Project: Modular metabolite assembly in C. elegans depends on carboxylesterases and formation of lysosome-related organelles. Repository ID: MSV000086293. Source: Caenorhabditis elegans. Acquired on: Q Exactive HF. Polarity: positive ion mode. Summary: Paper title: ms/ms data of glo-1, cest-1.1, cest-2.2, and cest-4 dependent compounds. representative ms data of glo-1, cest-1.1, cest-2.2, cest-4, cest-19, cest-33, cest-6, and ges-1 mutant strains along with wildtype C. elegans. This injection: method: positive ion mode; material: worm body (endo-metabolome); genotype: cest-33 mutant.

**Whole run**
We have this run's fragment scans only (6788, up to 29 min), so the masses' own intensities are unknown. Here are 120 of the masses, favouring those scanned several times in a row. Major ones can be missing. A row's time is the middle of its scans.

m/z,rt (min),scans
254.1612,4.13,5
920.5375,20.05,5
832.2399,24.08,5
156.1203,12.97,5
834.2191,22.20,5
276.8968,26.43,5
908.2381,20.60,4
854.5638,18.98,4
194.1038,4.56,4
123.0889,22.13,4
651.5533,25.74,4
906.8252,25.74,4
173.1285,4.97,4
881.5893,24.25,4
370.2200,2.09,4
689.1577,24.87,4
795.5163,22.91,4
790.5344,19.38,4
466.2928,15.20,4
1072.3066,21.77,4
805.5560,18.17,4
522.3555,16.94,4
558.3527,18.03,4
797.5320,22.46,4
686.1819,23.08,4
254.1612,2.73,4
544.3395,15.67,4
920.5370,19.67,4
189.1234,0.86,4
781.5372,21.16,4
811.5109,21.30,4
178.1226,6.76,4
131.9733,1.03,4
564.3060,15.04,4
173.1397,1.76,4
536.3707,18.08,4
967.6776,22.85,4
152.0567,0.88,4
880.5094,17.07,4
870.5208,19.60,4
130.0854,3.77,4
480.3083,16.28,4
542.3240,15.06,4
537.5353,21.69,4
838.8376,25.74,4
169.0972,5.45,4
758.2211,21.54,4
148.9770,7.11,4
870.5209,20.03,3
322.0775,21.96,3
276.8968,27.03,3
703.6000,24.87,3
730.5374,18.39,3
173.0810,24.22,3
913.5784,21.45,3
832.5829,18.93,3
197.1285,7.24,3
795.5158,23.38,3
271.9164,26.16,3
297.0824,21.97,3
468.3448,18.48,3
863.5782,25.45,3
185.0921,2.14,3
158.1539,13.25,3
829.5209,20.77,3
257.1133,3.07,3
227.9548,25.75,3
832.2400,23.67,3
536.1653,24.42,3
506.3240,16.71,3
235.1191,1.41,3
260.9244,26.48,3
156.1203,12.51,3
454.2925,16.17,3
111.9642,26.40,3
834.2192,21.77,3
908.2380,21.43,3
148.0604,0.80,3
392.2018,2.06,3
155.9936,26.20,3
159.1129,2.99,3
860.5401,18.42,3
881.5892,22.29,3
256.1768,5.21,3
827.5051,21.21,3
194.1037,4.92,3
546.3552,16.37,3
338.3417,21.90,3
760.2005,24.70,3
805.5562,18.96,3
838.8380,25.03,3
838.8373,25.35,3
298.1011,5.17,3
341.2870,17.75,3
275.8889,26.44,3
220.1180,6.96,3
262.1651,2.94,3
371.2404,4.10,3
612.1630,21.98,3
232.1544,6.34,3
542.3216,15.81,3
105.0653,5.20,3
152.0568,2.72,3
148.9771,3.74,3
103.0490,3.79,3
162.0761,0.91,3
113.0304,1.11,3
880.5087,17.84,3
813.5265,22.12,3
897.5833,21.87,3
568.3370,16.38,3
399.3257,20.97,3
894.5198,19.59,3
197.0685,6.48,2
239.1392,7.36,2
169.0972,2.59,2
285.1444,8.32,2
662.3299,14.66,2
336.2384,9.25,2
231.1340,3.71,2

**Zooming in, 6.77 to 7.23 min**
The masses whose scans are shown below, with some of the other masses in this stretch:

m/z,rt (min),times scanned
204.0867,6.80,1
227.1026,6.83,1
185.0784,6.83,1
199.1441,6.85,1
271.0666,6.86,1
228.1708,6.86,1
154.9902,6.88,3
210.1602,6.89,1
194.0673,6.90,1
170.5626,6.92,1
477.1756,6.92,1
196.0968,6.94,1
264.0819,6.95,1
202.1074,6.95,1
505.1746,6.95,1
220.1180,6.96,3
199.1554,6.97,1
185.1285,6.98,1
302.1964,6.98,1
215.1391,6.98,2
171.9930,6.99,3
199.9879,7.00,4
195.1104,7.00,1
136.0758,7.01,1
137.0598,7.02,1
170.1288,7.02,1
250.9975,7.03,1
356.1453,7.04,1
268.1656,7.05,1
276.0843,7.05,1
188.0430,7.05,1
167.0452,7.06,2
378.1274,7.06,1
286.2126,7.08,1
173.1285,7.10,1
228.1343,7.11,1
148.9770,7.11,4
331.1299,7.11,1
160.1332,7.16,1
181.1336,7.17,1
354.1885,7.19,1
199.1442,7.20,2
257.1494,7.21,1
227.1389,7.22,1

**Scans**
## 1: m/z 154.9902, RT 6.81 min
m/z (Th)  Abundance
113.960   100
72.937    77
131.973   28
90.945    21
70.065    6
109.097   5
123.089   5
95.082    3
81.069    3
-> Likely inorganic or metal-containing ion. Estimated probability 0.80.

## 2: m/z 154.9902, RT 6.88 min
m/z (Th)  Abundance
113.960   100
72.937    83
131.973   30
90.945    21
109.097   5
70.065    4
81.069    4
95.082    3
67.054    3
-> Likely inorganic or metal-containing ion. Estimated probability 0.80.

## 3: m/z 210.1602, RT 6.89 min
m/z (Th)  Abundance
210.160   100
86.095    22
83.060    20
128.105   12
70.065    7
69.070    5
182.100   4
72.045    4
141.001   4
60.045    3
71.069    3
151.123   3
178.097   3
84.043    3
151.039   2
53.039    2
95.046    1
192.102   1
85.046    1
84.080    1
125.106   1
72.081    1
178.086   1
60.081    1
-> Likely formula C11H19N3O ([M+H]+, ion C11H20N3O+). Estimated probability 0.95.
Structure candidates for C11H19N3O [M+H]+, most likely first:
N-[5-(1H-pyrrol-2-ylamino)pentyl]acetamide, CC(=O)NCCCCCNc1ccc[nH]1 (0.18)
other (0.82)
Peak formulas, by exact mass:
m/z 53.039 C4H5+
m/z 60.045 C2H6NO+
m/z 69.070 C5H9+
m/z 70.065 C4H8N+
m/z 72.045 C3H6NO+
m/z 83.060 C4H7N2+
m/z 84.043 C4H6NO+
m/z 84.080 C5H10N+
m/z 86.095 C5H12N+
m/z 125.106 C7H13N2+
m/z 210.160 precursor

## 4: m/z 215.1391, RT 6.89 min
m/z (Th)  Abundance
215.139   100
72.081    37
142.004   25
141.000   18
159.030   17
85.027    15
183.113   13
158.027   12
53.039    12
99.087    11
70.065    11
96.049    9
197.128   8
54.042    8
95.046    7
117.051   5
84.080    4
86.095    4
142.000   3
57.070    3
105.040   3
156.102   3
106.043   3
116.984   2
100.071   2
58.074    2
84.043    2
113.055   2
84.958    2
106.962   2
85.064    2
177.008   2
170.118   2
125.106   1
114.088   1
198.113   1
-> Likely formula C10H18N2O3 ([M+H]+, ion C10H19N2O3+).

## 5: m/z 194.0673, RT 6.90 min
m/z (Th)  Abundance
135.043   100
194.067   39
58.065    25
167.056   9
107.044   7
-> Ion formula probably C7H8N5O2+. The call may need more than this one scan.

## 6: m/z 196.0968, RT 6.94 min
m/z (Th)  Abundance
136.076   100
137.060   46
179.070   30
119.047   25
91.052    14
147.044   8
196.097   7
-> Ion formula probably C10H14NO3+. Another ion of the same compound would help confirm this.

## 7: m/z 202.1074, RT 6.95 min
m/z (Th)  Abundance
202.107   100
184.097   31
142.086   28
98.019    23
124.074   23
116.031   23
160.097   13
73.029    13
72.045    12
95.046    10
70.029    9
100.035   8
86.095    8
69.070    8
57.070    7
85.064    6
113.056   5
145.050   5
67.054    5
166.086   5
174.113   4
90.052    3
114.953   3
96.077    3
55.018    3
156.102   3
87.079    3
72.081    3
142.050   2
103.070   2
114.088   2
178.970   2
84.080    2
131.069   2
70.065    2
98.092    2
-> The ion is C9H16NO4+. Another ion of the same compound would help confirm this.

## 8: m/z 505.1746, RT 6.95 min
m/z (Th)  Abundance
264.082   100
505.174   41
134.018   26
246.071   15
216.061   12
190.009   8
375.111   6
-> Ion C22H24F3N8OS+; neutral C22H23F3N8OS, RDBE 14; structure open.
Peak formulas, by exact mass:
m/z 134.018 C3H5FN3S+
m/z 246.071 C14H10F2NO+
m/z 505.174 precursor

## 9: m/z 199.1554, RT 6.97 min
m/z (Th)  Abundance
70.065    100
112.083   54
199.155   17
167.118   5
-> The ion is C9H19N4O+. Estimated probability 1.00.
Peak formulas, by exact mass:
m/z 70.065 C4H8N+
m/z 199.155 precursor

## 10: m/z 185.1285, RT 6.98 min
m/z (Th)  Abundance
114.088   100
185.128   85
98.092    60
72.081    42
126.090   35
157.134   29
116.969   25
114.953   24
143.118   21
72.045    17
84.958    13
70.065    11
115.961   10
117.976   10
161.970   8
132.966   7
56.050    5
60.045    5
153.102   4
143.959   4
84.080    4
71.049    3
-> Ion formula probably C9H17N2O2+. The call may need more than this one scan.

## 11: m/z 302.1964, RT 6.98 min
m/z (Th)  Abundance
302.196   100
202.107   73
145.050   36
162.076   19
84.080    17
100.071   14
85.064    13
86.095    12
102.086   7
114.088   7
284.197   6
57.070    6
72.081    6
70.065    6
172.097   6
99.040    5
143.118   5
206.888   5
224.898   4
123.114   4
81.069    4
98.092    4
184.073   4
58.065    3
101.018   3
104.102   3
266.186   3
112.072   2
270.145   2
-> Fragments with one fitting formula: 162.076 C7H8N5+, 145.050 C7H5N4+, 81.069 C6H9+. No confident formula. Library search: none.

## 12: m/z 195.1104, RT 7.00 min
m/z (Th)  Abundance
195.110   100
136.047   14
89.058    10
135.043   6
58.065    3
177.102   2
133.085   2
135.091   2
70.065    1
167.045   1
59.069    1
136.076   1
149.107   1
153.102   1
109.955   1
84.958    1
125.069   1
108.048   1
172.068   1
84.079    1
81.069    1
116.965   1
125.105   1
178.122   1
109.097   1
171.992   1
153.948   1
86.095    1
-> The ion is C8H16N2NaO2+. Another ion of the same compound would help confirm this.

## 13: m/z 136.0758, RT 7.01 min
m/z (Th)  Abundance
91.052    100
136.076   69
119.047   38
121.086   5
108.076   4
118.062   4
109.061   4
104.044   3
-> The ion is C8H10NO+. This scan alone may not settle the call.

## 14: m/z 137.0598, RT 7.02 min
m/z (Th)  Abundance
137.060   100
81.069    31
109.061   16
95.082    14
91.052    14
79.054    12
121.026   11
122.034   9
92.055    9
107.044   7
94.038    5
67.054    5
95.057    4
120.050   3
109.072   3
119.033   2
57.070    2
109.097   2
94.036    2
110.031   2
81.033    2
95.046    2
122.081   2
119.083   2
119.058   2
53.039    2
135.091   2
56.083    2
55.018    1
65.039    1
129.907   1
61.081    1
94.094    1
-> The ion is C8H9O2+. This scan alone may not settle the call.

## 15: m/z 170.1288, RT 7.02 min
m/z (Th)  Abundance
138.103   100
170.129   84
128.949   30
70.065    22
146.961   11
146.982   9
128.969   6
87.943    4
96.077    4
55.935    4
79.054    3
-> Ion formula probably C8H16N3O+. The call may need more than this one scan. Estimated probability 0.79.
Structure candidates for C8H15N3O [M+H]+, most likely first:
CC(=O)CC1CCCN1C(=N)N (in silico) (0.10)
other (0.90)
Peak formulas, by exact mass:
m/z 70.065 C4H8N+
m/z 138.103 C7H12N3+
m/z 170.129 precursor

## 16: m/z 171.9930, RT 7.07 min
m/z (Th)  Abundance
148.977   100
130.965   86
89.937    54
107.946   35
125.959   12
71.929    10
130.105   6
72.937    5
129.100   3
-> Likely inorganic or metal-containing ion. Estimated probability 0.80.

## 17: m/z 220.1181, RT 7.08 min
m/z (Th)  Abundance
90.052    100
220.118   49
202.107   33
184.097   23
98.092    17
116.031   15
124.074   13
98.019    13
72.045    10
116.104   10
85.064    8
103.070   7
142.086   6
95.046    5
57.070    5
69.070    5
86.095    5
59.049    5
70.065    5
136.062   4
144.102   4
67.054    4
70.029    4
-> The ion is C9H18NO5+. Another ion of the same compound would help confirm this.

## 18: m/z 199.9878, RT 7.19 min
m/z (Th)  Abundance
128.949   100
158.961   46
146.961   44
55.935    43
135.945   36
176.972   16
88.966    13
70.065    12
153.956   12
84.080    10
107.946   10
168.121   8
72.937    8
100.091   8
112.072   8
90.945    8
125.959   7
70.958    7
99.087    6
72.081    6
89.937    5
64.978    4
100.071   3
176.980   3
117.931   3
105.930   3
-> Likely inorganic or metal-containing ion. Estimated probability 0.80.

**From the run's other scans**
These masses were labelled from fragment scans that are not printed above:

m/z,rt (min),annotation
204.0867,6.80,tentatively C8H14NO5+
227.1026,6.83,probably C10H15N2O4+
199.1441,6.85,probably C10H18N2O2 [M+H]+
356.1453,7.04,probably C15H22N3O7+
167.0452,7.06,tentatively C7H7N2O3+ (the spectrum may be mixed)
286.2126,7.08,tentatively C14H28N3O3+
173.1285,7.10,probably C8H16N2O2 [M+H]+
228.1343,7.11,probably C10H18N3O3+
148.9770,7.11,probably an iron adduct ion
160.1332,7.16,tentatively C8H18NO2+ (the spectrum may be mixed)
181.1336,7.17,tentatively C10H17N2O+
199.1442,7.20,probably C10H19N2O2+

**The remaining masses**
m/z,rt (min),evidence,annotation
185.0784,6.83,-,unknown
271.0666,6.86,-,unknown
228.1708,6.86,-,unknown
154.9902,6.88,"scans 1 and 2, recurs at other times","probably an inorganic or metal-containing ion (perhaps background, or a peak's tail)"
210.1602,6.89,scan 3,probably C11H19N3O [M+H]+
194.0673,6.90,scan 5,tentatively C7H8N5O2+
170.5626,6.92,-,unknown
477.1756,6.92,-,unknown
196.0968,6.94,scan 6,tentatively C10H14NO3+
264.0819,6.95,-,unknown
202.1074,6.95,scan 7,probably C9H16NO4+
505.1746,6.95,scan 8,C22H24F3N8OS+
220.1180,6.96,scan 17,probably C9H18NO5+
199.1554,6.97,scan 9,C9H19N4O+
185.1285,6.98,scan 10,tentatively C9H17N2O2+
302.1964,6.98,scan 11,unknown
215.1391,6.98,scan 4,probably C10H18N2O3 [M+H]+
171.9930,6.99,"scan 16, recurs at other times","probably an inorganic or metal-containing ion (perhaps background, or a peak's tail)"
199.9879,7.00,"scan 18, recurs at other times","probably an inorganic or metal-containing ion (perhaps background, or a peak's tail)"
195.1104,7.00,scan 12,probably C8H16N2NaO2+
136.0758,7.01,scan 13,probably C8H10NO+
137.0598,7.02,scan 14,probably C8H9O2+
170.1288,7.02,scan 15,tentatively C8H16N3O+
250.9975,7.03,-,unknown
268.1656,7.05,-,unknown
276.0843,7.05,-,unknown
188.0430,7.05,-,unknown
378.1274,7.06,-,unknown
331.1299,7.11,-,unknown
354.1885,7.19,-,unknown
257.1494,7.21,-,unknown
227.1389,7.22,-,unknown